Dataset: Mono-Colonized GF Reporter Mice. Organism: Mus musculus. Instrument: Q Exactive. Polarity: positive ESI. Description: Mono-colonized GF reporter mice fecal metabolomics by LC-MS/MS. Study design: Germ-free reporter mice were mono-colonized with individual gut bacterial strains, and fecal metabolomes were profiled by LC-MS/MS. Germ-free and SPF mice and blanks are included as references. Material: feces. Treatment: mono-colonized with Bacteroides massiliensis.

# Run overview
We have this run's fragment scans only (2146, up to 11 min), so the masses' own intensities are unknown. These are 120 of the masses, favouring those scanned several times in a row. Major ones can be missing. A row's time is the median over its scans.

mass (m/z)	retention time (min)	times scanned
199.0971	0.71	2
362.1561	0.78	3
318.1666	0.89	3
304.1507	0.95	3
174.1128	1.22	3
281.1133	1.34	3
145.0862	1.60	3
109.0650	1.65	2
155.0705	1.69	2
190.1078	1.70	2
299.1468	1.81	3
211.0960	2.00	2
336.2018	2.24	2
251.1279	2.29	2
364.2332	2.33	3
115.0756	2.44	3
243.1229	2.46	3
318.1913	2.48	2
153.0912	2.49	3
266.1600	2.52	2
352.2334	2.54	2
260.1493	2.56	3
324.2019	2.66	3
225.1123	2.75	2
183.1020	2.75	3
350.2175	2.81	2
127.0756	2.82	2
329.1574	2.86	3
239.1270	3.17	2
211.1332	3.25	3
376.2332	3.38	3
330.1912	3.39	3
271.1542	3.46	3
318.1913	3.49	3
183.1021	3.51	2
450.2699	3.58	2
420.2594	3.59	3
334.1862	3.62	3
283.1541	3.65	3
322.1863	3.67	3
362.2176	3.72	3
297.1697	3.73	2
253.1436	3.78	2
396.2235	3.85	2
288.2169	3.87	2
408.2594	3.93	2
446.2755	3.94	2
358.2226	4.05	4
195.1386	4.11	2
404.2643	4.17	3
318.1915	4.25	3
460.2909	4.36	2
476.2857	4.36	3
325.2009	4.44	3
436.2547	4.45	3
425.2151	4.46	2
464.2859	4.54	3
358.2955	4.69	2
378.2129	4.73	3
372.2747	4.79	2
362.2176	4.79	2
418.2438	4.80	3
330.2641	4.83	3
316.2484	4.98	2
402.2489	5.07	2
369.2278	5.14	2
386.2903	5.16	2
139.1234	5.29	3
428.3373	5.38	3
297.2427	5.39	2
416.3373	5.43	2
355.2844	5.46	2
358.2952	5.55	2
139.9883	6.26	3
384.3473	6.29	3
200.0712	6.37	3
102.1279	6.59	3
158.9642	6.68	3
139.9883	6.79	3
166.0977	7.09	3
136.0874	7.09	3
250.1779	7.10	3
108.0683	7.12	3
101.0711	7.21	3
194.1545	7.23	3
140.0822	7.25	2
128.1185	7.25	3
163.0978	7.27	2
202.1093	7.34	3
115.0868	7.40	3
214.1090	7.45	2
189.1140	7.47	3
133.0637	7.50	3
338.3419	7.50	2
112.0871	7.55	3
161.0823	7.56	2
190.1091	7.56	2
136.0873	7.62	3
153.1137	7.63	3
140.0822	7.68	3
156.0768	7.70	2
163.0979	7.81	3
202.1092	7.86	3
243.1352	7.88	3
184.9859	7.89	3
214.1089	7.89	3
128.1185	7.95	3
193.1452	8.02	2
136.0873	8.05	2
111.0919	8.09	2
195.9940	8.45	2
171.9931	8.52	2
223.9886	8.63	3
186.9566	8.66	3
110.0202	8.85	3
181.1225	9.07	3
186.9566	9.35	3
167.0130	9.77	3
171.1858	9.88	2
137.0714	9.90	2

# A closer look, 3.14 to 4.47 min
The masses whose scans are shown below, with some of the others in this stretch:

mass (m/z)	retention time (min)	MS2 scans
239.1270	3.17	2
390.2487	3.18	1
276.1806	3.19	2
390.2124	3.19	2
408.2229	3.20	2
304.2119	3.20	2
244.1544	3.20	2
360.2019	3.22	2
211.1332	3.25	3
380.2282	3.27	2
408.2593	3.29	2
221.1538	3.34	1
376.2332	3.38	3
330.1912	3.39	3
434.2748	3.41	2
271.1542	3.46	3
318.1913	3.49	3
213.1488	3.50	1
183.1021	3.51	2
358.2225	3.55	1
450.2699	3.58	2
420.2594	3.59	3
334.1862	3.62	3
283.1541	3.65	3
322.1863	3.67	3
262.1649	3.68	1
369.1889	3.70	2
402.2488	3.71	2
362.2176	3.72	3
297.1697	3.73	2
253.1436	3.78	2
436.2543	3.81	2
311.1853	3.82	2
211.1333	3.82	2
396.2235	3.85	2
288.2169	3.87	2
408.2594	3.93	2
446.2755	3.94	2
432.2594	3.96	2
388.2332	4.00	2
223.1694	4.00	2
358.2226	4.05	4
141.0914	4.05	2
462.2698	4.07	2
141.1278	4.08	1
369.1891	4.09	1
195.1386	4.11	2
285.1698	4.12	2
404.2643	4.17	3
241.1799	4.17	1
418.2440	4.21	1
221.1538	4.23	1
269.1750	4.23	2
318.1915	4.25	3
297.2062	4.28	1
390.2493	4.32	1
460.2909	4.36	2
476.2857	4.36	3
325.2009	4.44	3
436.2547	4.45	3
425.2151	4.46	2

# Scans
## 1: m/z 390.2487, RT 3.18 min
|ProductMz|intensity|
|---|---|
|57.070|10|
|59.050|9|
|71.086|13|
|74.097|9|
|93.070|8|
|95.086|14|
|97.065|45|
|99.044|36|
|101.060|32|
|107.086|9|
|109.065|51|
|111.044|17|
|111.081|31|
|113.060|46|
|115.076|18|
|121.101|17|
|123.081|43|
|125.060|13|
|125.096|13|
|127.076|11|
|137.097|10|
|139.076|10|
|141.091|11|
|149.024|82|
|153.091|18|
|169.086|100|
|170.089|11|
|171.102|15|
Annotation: Likely formula C19H32O7 ([M+NH4]+, ion C19H36NO7+). (p = 0.98).
Peak assignments: m/z 57.070 C4H9+ | m/z 59.050 C3H7O+ | m/z 71.086 C5H11+ | m/z 93.070 C7H9+ | m/z 95.086 C7H11+ | m/z 97.065 C6H9O+ | m/z 99.044 C5H7O2+ | m/z 101.060 C5H9O2+ | m/z 107.086 C8H11+ | m/z 109.065 C7H9O+ | m/z 111.044 C6H7O2+ | m/z 111.081 C7H11O+ | m/z 113.060 C6H9O2+ | m/z 115.076 C6H11O2+ | m/z 125.060 C7H9O2+ | m/z 125.096 C8H13O+ | m/z 127.076 C7H11O2+ | m/z 139.076 C8H11O2+ | m/z 141.091 C8H13O2+ | m/z 149.024 C8H5O3+ | m/z 153.091 C9H13O2+ | m/z 169.086 C9H13O3+ | m/z 171.102 C9H15O3+

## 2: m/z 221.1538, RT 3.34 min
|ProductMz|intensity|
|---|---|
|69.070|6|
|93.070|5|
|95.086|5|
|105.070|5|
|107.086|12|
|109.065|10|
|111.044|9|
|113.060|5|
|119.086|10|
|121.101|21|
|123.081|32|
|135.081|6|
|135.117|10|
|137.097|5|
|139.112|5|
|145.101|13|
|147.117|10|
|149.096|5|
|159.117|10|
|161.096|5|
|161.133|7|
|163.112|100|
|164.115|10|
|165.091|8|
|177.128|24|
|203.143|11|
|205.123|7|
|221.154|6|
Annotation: Composition C14H21O2+; not identified further. (p = 1.00).
Peak assignments: m/z 69.070 C5H9+ | m/z 93.070 C7H9+ | m/z 95.086 C7H11+ | m/z 105.070 C8H9+ | m/z 107.086 C8H11+ | m/z 109.065 C7H9O+ | m/z 111.044 C6H7O2+ | m/z 113.060 C6H9O2+ | m/z 119.086 C9H11+ | m/z 135.081 C9H11O+ | m/z 135.117 C10H15+ | m/z 139.112 C9H15O+ | m/z 145.101 C11H13+ | m/z 147.117 C11H15+ | m/z 149.096 C10H13O+ | m/z 159.117 C12H15+ | m/z 161.096 C11H13O+ | m/z 161.133 C12H17+ | m/z 163.112 C11H15O+ | m/z 165.091 C10H13O2+ | m/z 177.128 C12H17O+ | m/z 203.143 C14H19O+ | m/z 205.123 C13H17O2+ | m/z 221.154 C14H21O2+ precursor

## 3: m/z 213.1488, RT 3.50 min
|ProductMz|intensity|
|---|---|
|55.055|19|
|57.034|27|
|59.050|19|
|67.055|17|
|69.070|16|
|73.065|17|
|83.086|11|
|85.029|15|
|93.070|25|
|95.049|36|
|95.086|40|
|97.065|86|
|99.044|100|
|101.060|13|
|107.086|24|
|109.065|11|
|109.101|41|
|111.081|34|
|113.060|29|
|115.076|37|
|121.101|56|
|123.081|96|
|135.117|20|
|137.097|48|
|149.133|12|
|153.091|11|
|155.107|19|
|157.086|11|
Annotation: Level 3: related to the [M+H-H2O]+ ion of 12-Hydroxy lauric acid, O=C(O)CCCCCCCCCCCO, with +O -H2 (+13.9793 Da). That gives C12H21O3+. Treat the relationship as a lead only.
Peak assignments: m/z 55.055 C4H7+ | m/z 57.034 C3H5O+ | m/z 59.050 C3H7O+ | m/z 67.055 C5H7+ | m/z 69.070 C5H9+ | m/z 73.065 C4H9O+ | m/z 83.086 C6H11+ | m/z 85.029 C4H5O2+ | m/z 93.070 C7H9+ | m/z 95.049 C6H7O+ | m/z 95.086 C7H11+ | m/z 97.065 C6H9O+ | m/z 99.044 C5H7O2+ | m/z 101.060 C5H9O2+ | m/z 107.086 C8H11+ | m/z 109.065 C7H9O+ | m/z 109.101 C8H13+ | m/z 111.081 C7H11O+ | m/z 113.060 C6H9O2+ | m/z 115.076 C6H11O2+ | m/z 135.117 C10H15+ | m/z 153.091 C9H13O2+ | m/z 155.107 C9H15O2+ | m/z 157.086 C8H13O3+

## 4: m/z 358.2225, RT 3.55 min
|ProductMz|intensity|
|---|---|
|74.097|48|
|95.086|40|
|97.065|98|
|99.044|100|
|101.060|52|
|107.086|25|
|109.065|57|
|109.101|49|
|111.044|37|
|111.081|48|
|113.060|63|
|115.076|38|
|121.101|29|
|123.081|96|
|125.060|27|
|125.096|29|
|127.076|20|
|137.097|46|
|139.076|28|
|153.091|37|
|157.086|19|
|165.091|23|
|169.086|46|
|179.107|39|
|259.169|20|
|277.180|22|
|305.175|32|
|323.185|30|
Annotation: Tentative composition C18H32NO6+. (p = 0.89).
Peak assignments: m/z 95.086 C7H11+ | m/z 97.065 C6H9O+ | m/z 99.044 C5H7O2+ | m/z 101.060 C5H9O2+ | m/z 107.086 C8H11+ | m/z 109.065 C7H9O+ | m/z 109.101 C8H13+ | m/z 111.044 C6H7O2+ | m/z 111.081 C7H11O+ | m/z 113.060 C6H9O2+ | m/z 115.076 C6H11O2+ | m/z 125.060 C7H9O2+ | m/z 125.096 C8H13O+ | m/z 127.076 C7H11O2+ | m/z 139.076 C8H11O2+ | m/z 153.091 C9H13O2+ | m/z 157.086 C8H13O3+ | m/z 165.091 C10H13O2+ | m/z 169.086 C9H13O3+ | m/z 179.107 C11H15O2+ | m/z 259.169 C17H23O2+ | m/z 277.180 C17H25O3+ | m/z 305.175 C18H25O4+ | m/z 323.185 C18H27O5+

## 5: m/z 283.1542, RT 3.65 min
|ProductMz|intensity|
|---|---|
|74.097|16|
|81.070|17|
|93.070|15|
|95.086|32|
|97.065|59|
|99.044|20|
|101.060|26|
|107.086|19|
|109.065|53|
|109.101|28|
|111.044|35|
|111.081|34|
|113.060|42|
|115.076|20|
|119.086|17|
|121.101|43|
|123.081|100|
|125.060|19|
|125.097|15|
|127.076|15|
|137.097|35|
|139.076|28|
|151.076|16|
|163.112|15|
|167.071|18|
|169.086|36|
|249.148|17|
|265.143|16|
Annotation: Composition C15H23O5+; not identified further. (p = 0.99).
Peak assignments: m/z 81.070 C6H9+ | m/z 93.070 C7H9+ | m/z 95.086 C7H11+ | m/z 97.065 C6H9O+ | m/z 99.044 C5H7O2+ | m/z 101.060 C5H9O2+ | m/z 107.086 C8H11+ | m/z 109.065 C7H9O+ | m/z 109.101 C8H13+ | m/z 111.044 C6H7O2+ | m/z 111.081 C7H11O+ | m/z 113.060 C6H9O2+ | m/z 115.076 C6H11O2+ | m/z 119.086 C9H11+ | m/z 125.060 C7H9O2+ | m/z 125.097 C8H13O+ | m/z 127.076 C7H11O2+ | m/z 139.076 C8H11O2+ | m/z 151.076 C9H11O2+ | m/z 163.112 C11H15O+ | m/z 167.071 C9H11O3+ | m/z 169.086 C9H13O3+ | m/z 265.143 C15H21O4+

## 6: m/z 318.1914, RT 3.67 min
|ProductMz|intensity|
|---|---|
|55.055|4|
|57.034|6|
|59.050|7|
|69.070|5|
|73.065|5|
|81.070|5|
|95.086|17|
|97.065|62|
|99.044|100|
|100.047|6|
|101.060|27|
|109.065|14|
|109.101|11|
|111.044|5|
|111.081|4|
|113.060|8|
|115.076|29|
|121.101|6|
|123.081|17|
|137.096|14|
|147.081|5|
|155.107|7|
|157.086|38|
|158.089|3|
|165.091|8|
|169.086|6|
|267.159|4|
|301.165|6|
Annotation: Composition C15H28NO6+; not identified further. (p = 0.98).
Peak assignments: m/z 55.055 C4H7+ | m/z 57.034 C3H5O+ | m/z 59.050 C3H7O+ | m/z 69.070 C5H9+ | m/z 73.065 C4H9O+ | m/z 81.070 C6H9+ | m/z 95.086 C7H11+ | m/z 97.065 C6H9O+ | m/z 99.044 C5H7O2+ | m/z 101.060 C5H9O2+ | m/z 109.065 C7H9O+ | m/z 109.101 C8H13+ | m/z 111.044 C6H7O2+ | m/z 111.081 C7H11O+ | m/z 113.060 C6H9O2+ | m/z 115.076 C6H11O2+ | m/z 147.081 C10H11O+ | m/z 155.107 C9H15O2+ | m/z 157.086 C8H13O3+ | m/z 165.091 C10H13O2+ | m/z 169.086 C9H13O3+ | m/z 301.165 C15H25O6+

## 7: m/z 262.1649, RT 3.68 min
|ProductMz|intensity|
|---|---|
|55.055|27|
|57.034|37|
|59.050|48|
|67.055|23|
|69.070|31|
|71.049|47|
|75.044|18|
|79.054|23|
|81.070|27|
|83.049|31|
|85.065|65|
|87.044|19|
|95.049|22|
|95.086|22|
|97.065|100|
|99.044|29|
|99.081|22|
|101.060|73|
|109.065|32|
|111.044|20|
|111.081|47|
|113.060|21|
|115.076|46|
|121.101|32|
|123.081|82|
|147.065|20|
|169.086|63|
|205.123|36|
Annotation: Likely formula C12H20O5 ([M+NH4]+, ion C12H24NO5+). (p = 0.93).
Peak assignments: m/z 55.055 C4H7+ | m/z 57.034 C3H5O+ | m/z 59.050 C3H7O+ | m/z 67.055 C5H7+ | m/z 69.070 C5H9+ | m/z 71.049 C4H7O+ | m/z 75.044 C3H7O2+ | m/z 79.054 C6H7+ | m/z 81.070 C6H9+ | m/z 83.049 C5H7O+ | m/z 85.065 C5H9O+ | m/z 87.044 C4H7O2+ | m/z 95.049 C6H7O+ | m/z 95.086 C7H11+ | m/z 97.065 C6H9O+ | m/z 99.044 C5H7O2+ | m/z 99.081 C6H11O+ | m/z 101.060 C5H9O2+ | m/z 109.065 C7H9O+ | m/z 111.044 C6H7O2+ | m/z 111.081 C7H11O+ | m/z 113.060 C6H9O2+ | m/z 115.076 C6H11O2+ | m/z 147.065 C6H11O4+ | m/z 169.086 C9H13O3+

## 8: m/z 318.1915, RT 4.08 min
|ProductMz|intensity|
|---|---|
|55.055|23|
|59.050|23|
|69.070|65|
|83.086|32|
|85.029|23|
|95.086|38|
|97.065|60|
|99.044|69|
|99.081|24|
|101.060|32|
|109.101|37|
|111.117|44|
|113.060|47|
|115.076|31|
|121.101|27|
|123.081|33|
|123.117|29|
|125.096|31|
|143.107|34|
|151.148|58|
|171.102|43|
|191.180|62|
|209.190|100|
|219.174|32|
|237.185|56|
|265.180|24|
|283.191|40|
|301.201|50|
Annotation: Tentative composition C15H28NO6+. This scan alone may not settle the call. (p = 0.72).
Peak assignments: m/z 55.055 C4H7+ | m/z 59.050 C3H7O+ | m/z 69.070 C5H9+ | m/z 83.086 C6H11+ | m/z 85.029 C4H5O2+ | m/z 95.086 C7H11+ | m/z 97.065 C6H9O+ | m/z 99.044 C5H7O2+ | m/z 99.081 C6H11O+ | m/z 101.060 C5H9O2+ | m/z 109.101 C8H13+ | m/z 111.117 C8H15+ | m/z 113.060 C6H9O2+ | m/z 115.076 C6H11O2+ | m/z 123.117 C9H15+ | m/z 125.096 C8H13O+ | m/z 143.107 C8H15O2+ | m/z 151.148 C11H19+ | m/z 171.102 C9H15O3+ | m/z 191.180 C14H23+ | m/z 209.190 C14H25O+

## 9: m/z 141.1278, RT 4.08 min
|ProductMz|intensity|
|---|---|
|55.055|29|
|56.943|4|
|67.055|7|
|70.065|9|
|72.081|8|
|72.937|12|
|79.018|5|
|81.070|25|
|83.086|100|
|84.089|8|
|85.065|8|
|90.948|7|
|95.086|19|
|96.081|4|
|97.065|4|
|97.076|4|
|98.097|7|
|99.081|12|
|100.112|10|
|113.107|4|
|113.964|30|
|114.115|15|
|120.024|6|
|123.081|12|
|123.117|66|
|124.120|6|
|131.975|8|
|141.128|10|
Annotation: Likely formula C9H16O ([M+H]+, ion C9H17O+). (p = 0.93).
Peak assignments: m/z 55.055 C4H7+ | m/z 67.055 C5H7+ | m/z 81.070 C6H9+ | m/z 83.086 C6H11+ | m/z 85.065 C5H9O+ | m/z 95.086 C7H11+ | m/z 97.065 C6H9O+ | m/z 99.081 C6H11O+ | m/z 123.117 C9H15+ | m/z 141.128 C9H17O+ precursor

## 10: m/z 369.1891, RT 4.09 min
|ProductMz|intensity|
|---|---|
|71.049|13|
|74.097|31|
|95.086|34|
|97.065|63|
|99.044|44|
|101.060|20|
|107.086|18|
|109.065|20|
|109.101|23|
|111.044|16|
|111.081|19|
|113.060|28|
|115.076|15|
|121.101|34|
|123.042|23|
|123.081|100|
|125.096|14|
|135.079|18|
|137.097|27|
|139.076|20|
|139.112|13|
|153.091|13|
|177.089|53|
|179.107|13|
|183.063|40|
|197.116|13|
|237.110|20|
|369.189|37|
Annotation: Tentative composition C17H30NaO7+. This ion alone may not settle the call. (p = 0.87).
Peak assignments: m/z 71.049 C4H7O+ | m/z 95.086 C7H11+ | m/z 97.065 C6H9O+ | m/z 99.044 C5H7O2+ | m/z 101.060 C5H9O2+ | m/z 107.086 C8H11+ | m/z 109.065 C7H9O+ | m/z 109.101 C8H13+ | m/z 111.044 C6H7O2+ | m/z 111.081 C7H11O+ | m/z 113.060 C6H9O2+ | m/z 115.076 C6H11O2+ | m/z 123.042 C5H8NaO2+ | m/z 125.096 C8H13O+ | m/z 135.079 C7H12NaO+ | m/z 139.076 C8H11O2+ | m/z 139.112 C9H15O+ | m/z 153.091 C9H13O2+ | m/z 177.089 C9H14NaO2+ | m/z 179.107 C11H15O2+ | m/z 183.063 C7H12NaO4+ | m/z 197.116 C9H18NaO3+ | m/z 237.110 C11H18NaO4+ | m/z 369.189 C17H30NaO7+ precursor

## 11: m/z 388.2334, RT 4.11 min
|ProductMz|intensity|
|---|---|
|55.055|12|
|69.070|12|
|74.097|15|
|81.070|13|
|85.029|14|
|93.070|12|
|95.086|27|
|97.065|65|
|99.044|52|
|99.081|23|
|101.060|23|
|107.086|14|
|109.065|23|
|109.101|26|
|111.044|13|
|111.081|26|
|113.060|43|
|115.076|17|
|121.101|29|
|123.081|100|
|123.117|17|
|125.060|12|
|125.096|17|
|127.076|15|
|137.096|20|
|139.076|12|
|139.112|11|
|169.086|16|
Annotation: Tentative composition C19H34NO7+. (p = 0.80).
Peak assignments: m/z 55.055 C4H7+ | m/z 69.070 C5H9+ | m/z 81.070 C6H9+ | m/z 85.029 C4H5O2+ | m/z 93.070 C7H9+ | m/z 95.086 C7H11+ | m/z 97.065 C6H9O+ | m/z 99.044 C5H7O2+ | m/z 99.081 C6H11O+ | m/z 101.060 C5H9O2+ | m/z 107.086 C8H11+ | m/z 109.065 C7H9O+ | m/z 109.101 C8H13+ | m/z 111.044 C6H7O2+ | m/z 111.081 C7H11O+ | m/z 113.060 C6H9O2+ | m/z 115.076 C6H11O2+ | m/z 123.117 C9H15+ | m/z 125.060 C7H9O2+ | m/z 125.096 C8H13O+ | m/z 127.076 C7H11O2+ | m/z 139.076 C8H11O2+ | m/z 139.112 C9H15O+ | m/z 169.086 C9H13O3+

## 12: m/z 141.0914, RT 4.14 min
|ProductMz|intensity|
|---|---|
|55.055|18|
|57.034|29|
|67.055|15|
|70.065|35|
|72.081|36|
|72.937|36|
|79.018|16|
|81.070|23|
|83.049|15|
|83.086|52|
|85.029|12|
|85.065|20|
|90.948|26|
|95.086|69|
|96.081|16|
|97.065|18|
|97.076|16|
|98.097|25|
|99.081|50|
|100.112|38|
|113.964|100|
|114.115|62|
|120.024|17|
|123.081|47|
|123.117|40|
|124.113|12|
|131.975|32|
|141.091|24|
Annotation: Losses from the precursor: C2H2O to 99.081, CH2O2 to 95.086, C4H8 to 85.029, C2H4O2 to 81.070. By mass alone: 97.076 C5H9N2+, 96.081 C6H10N+, 95.086 C7H11+, 85.065 C5H9O+, 85.029 C4H5O2+, 83.086 C6H11+, 83.049 C5H7O+, 81.070 C6H9+, 72.081 C4H10N+, 70.065 C4H8N+, 67.055 C5H7+, 57.034 C3H5O+, 55.055 C4H7+. Often a marker: 70.065 (proline immonium); isomers are possible.

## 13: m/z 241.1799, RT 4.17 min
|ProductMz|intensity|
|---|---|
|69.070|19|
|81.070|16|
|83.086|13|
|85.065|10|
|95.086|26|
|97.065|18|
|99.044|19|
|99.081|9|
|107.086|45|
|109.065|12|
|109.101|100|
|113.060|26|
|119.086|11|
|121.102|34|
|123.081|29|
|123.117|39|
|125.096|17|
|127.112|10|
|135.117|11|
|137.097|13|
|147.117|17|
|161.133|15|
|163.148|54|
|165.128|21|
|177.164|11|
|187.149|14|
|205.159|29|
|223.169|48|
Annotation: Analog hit: 7-methylidene-10-oxo-4-propan-2-ylundec-5-enoic acid | C=C(C=CC(CCC(=O)O)C(C)C)CCC(C)=O | [M+H]+ | delta -12.0000 | -C. Formula C14H24O3, [M+H]+. The formula is firmer than the structure.
Peak assignments: m/z 69.070 C5H9+ | m/z 81.070 C6H9+ | m/z 83.086 C6H11+ | m/z 85.065 C5H9O+ | m/z 95.086 C7H11+ | m/z 97.065 C6H9O+ | m/z 99.044 C5H7O2+ | m/z 99.081 C6H11O+ | m/z 107.086 C8H11+ | m/z 109.065 C7H9O+ | m/z 109.101 C8H13+ | m/z 119.086 C9H11+ | m/z 123.117 C9H15+ | m/z 125.096 C8H13O+ | m/z 127.112 C8H15O+ | m/z 135.117 C10H15+ | m/z 147.117 C11H15+ | m/z 161.133 C12H17+ | m/z 163.148 C12H19+ | m/z 165.128 C11H17O+ | m/z 177.164 C13H21+ | m/z 187.149 C14H19+ | m/z 205.159 C14H21O+ | m/z 223.169 C14H23O2+

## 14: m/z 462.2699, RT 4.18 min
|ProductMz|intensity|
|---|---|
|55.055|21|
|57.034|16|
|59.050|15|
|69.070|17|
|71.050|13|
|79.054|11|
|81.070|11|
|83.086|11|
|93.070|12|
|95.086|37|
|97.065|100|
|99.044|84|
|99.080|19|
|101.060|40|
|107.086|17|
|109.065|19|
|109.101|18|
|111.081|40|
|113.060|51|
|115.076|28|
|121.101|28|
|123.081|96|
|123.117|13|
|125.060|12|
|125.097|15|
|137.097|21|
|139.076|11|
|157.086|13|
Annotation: Tentative formulas, best first: C22H40NO9+ 0.76. Under C22H40NO9+: fragments: 157.086 C8H13O3+, 139.076 C8H11O2+, 125.097 C8H13O+, 125.060 C7H9O2+, 123.117 C9H15+, 115.076 C6H11O2+, 113.060 C6H9O2+, 111.081 C7H11O+, 109.101 C8H13+, 109.065 C7H9O+, 107.086 C8H11+, 101.060 C5H9O2+, 99.080 C6H11O+, 99.044 C5H7O2+, 97.065 C6H9O+, 95.086 C7H11+, 93.070 C7H9+, 83.086 C6H11+, 81.070 C6H9+, 79.054 C6H7+, 71.050 C4H7O+, 69.070 C5H9+, 59.050 C3H7O+, 57.034 C3H5O+, 55.055 C4H7+.

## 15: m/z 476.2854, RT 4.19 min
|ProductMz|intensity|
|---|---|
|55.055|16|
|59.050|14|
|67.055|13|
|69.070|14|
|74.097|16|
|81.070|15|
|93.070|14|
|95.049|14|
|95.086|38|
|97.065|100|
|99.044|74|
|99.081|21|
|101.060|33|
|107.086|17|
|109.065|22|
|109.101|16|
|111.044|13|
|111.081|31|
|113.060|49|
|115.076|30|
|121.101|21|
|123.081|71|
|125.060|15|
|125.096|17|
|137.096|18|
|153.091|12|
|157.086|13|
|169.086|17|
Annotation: Tentative composition C23H42NO9+. (p = 0.55).
Peak assignments: m/z 55.055 C4H7+ | m/z 59.050 C3H7O+ | m/z 67.055 C5H7+ | m/z 69.070 C5H9+ | m/z 81.070 C6H9+ | m/z 93.070 C7H9+ | m/z 95.049 C6H7O+ | m/z 95.086 C7H11+ | m/z 97.065 C6H9O+ | m/z 99.044 C5H7O2+ | m/z 99.081 C6H11O+ | m/z 101.060 C5H9O2+ | m/z 107.086 C8H11+ | m/z 109.065 C7H9O+ | m/z 109.101 C8H13+ | m/z 111.044 C6H7O2+ | m/z 111.081 C7H11O+ | m/z 113.060 C6H9O2+ | m/z 115.076 C6H11O2+ | m/z 125.060 C7H9O2+ | m/z 125.096 C8H13O+ | m/z 153.091 C9H13O2+ | m/z 157.086 C8H13O3+ | m/z 169.086 C9H13O3+

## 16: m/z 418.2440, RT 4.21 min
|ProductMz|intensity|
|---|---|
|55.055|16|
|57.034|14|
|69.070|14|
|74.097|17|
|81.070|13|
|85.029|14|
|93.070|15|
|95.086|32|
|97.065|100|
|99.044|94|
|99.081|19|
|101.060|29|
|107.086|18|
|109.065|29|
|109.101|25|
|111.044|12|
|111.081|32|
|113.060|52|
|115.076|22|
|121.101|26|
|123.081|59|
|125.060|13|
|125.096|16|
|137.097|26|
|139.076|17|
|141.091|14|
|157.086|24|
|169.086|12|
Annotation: Tentative composition C20H36NO8+. (p = 0.80).
Peak assignments: m/z 55.055 C4H7+ | m/z 57.034 C3H5O+ | m/z 69.070 C5H9+ | m/z 81.070 C6H9+ | m/z 85.029 C4H5O2+ | m/z 93.070 C7H9+ | m/z 95.086 C7H11+ | m/z 97.065 C6H9O+ | m/z 99.044 C5H7O2+ | m/z 99.081 C6H11O+ | m/z 101.060 C5H9O2+ | m/z 107.086 C8H11+ | m/z 109.065 C7H9O+ | m/z 109.101 C8H13+ | m/z 111.044 C6H7O2+ | m/z 111.081 C7H11O+ | m/z 113.060 C6H9O2+ | m/z 115.076 C6H11O2+ | m/z 125.060 C7H9O2+ | m/z 125.096 C8H13O+ | m/z 139.076 C8H11O2+ | m/z 141.091 C8H13O2+ | m/z 157.086 C8H13O3+ | m/z 169.086 C9H13O3+

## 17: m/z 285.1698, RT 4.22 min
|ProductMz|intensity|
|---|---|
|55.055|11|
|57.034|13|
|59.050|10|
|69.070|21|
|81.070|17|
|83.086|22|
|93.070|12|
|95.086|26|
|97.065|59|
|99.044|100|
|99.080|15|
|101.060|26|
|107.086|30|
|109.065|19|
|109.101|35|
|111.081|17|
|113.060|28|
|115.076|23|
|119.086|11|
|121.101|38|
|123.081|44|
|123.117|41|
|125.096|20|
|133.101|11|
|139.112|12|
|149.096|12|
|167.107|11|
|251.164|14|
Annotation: Likely formula C15H24O5 ([M+H]+, ion C15H25O5+). (p = 0.74).
Peak assignments: m/z 55.055 C4H7+ | m/z 57.034 C3H5O+ | m/z 59.050 C3H7O+ | m/z 69.070 C5H9+ | m/z 81.070 C6H9+ | m/z 83.086 C6H11+ | m/z 93.070 C7H9+ | m/z 95.086 C7H11+ | m/z 97.065 C6H9O+ | m/z 99.044 C5H7O2+ | m/z 99.080 C6H11O+ | m/z 101.060 C5H9O2+ | m/z 107.086 C8H11+ | m/z 109.065 C7H9O+ | m/z 109.101 C8H13+ | m/z 111.081 C7H11O+ | m/z 113.060 C6H9O2+ | m/z 115.076 C6H11O2+ | m/z 119.086 C9H11+ | m/z 123.117 C9H15+ | m/z 125.096 C8H13O+ | m/z 133.101 C10H13+ | m/z 139.112 C9H15O+ | m/z 149.096 C10H13O+ | m/z 167.107 C10H15O2+

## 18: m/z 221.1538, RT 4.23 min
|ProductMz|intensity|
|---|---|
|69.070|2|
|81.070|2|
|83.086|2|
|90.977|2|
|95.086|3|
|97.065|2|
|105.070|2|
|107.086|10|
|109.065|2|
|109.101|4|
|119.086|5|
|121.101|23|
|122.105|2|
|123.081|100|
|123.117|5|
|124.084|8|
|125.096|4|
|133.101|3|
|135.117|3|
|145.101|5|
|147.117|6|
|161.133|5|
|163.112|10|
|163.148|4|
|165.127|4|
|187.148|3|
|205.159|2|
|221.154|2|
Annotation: Composition C14H21O2+; not identified further. (p = 1.00).
Peak assignments: m/z 107.086 C8H11+ | m/z 109.101 C8H13+ | m/z 119.086 C9H11+ | m/z 123.117 C9H15+ | m/z 145.101 C11H13+ | m/z 147.117 C11H15+ | m/z 161.133 C12H17+ | m/z 163.112 C11H15O+ | m/z 163.148 C12H19+ | m/z 165.127 C11H17O+ | m/z 221.154 C14H21O2+ precursor

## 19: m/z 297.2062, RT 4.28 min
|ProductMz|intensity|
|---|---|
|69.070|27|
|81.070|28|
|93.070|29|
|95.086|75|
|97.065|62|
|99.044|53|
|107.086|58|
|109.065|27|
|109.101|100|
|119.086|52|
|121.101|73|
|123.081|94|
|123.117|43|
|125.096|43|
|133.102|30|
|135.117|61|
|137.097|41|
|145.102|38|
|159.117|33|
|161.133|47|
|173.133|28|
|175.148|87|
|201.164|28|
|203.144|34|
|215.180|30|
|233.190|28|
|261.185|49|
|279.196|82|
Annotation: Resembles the [M+H]+ spectrum of 7-methylidene-10-oxo-4-propan-2-ylundec-5-enoic acid (C=C(C=CC(CCC(=O)O)C(C)C)CCC(C)=O, m/z 253.1798); the precursor differs by +C2H4O. Formula C17H28O4, [M+H]+. The link is tentative.
Peak assignments: m/z 69.070 C5H9+ | m/z 81.070 C6H9+ | m/z 93.070 C7H9+ | m/z 95.086 C7H11+ | m/z 97.065 C6H9O+ | m/z 99.044 C5H7O2+ | m/z 107.086 C8H11+ | m/z 109.065 C7H9O+ | m/z 109.101 C8H13+ | m/z 119.086 C9H11+ | m/z 125.096 C8H13O+ | m/z 133.102 C10H13+ | m/z 135.117 C10H15+ | m/z 159.117 C12H15+ | m/z 175.148 C13H19+ | m/z 203.144 C14H19O+ | m/z 233.190 C16H25O+ | m/z 261.185 C17H25O2+ | m/z 279.196 C17H27O3+

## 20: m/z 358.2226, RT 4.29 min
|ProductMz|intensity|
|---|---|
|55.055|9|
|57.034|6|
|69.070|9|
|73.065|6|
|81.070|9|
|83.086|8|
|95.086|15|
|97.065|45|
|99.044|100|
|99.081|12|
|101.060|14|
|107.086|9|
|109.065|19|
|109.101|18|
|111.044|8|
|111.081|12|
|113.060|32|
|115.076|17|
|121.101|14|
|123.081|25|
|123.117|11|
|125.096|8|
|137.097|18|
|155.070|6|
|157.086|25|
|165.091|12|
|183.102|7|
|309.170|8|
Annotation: Likely formula C18H28O6 ([M+NH4]+, ion C18H32NO6+). (p = 0.79).
Peak assignments: m/z 55.055 C4H7+ | m/z 57.034 C3H5O+ | m/z 69.070 C5H9+ | m/z 73.065 C4H9O+ | m/z 81.070 C6H9+ | m/z 83.086 C6H11+ | m/z 95.086 C7H11+ | m/z 97.065 C6H9O+ | m/z 99.044 C5H7O2+ | m/z 99.081 C6H11O+ | m/z 101.060 C5H9O2+ | m/z 107.086 C8H11+ | m/z 109.065 C7H9O+ | m/z 109.101 C8H13+ | m/z 111.044 C6H7O2+ | m/z 111.081 C7H11O+ | m/z 113.060 C6H9O2+ | m/z 115.076 C6H11O2+ | m/z 123.117 C9H15+ | m/z 125.096 C8H13O+ | m/z 155.070 C8H11O3+ | m/z 157.086 C8H13O3+ | m/z 165.091 C10H13O2+ | m/z 183.102 C10H15O3+ | m/z 309.170 C17H25O5+

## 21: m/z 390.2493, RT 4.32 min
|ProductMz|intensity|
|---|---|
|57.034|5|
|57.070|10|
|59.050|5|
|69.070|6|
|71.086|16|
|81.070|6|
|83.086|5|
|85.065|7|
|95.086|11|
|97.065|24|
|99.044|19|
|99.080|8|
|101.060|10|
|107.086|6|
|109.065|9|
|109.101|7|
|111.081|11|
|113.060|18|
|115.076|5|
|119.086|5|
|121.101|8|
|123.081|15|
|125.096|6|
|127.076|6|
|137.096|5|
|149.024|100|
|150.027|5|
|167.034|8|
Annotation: Tentative composition C19H36NO7+. This ion alone may not settle the call. (p = 0.69).
Peak assignments: m/z 57.034 C3H5O+ | m/z 57.070 C4H9+ | m/z 59.050 C3H7O+ | m/z 69.070 C5H9+ | m/z 71.086 C5H11+ | m/z 81.070 C6H9+ | m/z 83.086 C6H11+ | m/z 85.065 C5H9O+ | m/z 95.086 C7H11+ | m/z 97.065 C6H9O+ | m/z 99.044 C5H7O2+ | m/z 99.080 C6H11O+ | m/z 101.060 C5H9O2+ | m/z 107.086 C8H11+ | m/z 109.065 C7H9O+ | m/z 109.101 C8H13+ | m/z 111.081 C7H11O+ | m/z 113.060 C6H9O2+ | m/z 115.076 C6H11O2+ | m/z 119.086 C9H11+ | m/z 125.096 C8H13O+ | m/z 127.076 C7H11O2+ | m/z 149.024 C8H5O3+ | m/z 167.034 C8H7O4+

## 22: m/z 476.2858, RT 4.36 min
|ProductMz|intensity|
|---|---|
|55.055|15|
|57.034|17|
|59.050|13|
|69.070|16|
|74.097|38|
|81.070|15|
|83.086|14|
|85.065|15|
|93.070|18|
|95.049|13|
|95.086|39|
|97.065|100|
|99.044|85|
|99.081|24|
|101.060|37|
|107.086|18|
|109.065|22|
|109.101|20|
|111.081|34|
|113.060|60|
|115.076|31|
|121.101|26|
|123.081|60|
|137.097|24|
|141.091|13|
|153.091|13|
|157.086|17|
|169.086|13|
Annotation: Tentative composition C23H42NO9+. (p = 0.55).
Peak assignments: m/z 55.055 C4H7+ | m/z 57.034 C3H5O+ | m/z 59.050 C3H7O+ | m/z 69.070 C5H9+ | m/z 81.070 C6H9+ | m/z 83.086 C6H11+ | m/z 85.065 C5H9O+ | m/z 93.070 C7H9+ | m/z 95.049 C6H7O+ | m/z 95.086 C7H11+ | m/z 97.065 C6H9O+ | m/z 99.044 C5H7O2+ | m/z 99.081 C6H11O+ | m/z 101.060 C5H9O2+ | m/z 107.086 C8H11+ | m/z 109.065 C7H9O+ | m/z 109.101 C8H13+ | m/z 111.081 C7H11O+ | m/z 113.060 C6H9O2+ | m/z 115.076 C6H11O2+ | m/z 141.091 C8H13O2+ | m/z 153.091 C9H13O2+ | m/z 157.086 C8H13O3+ | m/z 169.086 C9H13O3+

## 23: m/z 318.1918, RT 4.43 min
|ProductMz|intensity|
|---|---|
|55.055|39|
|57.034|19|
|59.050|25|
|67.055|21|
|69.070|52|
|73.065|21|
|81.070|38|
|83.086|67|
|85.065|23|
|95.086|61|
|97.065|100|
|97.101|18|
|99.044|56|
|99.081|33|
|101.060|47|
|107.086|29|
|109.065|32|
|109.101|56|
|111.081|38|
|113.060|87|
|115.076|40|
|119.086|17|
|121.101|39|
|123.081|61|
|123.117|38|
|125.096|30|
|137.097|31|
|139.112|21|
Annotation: Likely formula C15H24O6 ([M+NH4]+, ion C15H28NO6+). (p = 0.84).
Peak assignments: m/z 55.055 C4H7+ | m/z 57.034 C3H5O+ | m/z 59.050 C3H7O+ | m/z 67.055 C5H7+ | m/z 69.070 C5H9+ | m/z 73.065 C4H9O+ | m/z 81.070 C6H9+ | m/z 83.086 C6H11+ | m/z 85.065 C5H9O+ | m/z 95.086 C7H11+ | m/z 97.065 C6H9O+ | m/z 97.101 C7H13+ | m/z 99.044 C5H7O2+ | m/z 99.081 C6H11O+ | m/z 101.060 C5H9O2+ | m/z 107.086 C8H11+ | m/z 109.065 C7H9O+ | m/z 109.101 C8H13+ | m/z 111.081 C7H11O+ | m/z 113.060 C6H9O2+ | m/z 115.076 C6H11O2+ | m/z 119.086 C9H11+ | m/z 123.117 C9H15+ | m/z 125.096 C8H13O+ | m/z 139.112 C9H15O+

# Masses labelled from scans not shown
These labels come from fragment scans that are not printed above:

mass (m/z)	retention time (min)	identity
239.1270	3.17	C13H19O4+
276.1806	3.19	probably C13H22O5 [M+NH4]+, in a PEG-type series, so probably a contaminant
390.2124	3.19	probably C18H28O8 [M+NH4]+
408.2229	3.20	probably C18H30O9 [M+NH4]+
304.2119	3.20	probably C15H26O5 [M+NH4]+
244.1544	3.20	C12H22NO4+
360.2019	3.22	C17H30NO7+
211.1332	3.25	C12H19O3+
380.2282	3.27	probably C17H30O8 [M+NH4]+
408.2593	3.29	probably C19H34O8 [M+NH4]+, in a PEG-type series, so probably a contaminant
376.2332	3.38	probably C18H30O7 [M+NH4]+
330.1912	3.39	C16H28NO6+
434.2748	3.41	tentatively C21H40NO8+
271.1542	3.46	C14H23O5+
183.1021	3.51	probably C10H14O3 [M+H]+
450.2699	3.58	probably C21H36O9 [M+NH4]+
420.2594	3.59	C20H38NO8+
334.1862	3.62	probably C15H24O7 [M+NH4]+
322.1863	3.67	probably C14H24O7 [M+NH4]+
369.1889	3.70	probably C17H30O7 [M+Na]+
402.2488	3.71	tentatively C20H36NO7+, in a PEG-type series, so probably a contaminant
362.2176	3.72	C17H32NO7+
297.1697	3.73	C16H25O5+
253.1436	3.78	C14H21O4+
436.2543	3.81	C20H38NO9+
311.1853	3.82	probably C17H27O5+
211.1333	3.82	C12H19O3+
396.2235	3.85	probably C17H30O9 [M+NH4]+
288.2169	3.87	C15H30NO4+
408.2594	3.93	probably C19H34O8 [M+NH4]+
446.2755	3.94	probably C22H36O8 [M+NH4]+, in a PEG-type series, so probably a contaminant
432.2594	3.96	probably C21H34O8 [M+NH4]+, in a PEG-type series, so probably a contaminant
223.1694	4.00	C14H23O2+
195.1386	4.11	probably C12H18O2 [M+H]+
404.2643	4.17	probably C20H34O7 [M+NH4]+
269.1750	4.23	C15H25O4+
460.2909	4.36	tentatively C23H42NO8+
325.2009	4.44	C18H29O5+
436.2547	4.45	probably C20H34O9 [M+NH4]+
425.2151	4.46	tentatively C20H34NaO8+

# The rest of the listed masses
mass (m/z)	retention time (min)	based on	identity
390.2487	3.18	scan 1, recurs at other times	probably C19H32O7 [M+NH4]+ (perhaps background, or a peak's tail)
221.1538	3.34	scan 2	C14H21O2+
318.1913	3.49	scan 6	C15H28NO6+
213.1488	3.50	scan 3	C12H21O3+
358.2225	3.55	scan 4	tentatively C18H32NO6+, in a PEG-type series, so probably a contaminant
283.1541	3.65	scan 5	C15H23O5+
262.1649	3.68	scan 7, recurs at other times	probably C12H20O5 [M+NH4]+ (perhaps background, or a peak's tail)
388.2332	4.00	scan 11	tentatively C19H34NO7+, in a PEG-type series, so probably a contaminant
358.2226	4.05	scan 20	probably C18H28O6 [M+NH4]+, in a PEG-type series, so probably a contaminant
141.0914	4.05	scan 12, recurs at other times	unlabelled (perhaps background, or a peak's tail)
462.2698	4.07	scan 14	unlabelled
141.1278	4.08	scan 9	probably C9H16O [M+H]+
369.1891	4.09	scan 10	tentatively C17H30NaO7+
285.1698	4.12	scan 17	probably C15H24O5 [M+H]+
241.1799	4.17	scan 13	probably C14H24O3 [M+H]+
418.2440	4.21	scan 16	tentatively C20H36NO8+
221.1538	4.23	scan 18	C14H21O2+
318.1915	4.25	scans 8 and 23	probably C15H24O6 [M+NH4]+
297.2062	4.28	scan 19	probably C17H28O4 [M+H]+
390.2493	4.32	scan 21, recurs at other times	tentatively C19H36NO7+ (perhaps background, or a peak's tail)
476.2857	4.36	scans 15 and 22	tentatively C23H42NO9+, in a PEG-type series, so probably a contaminant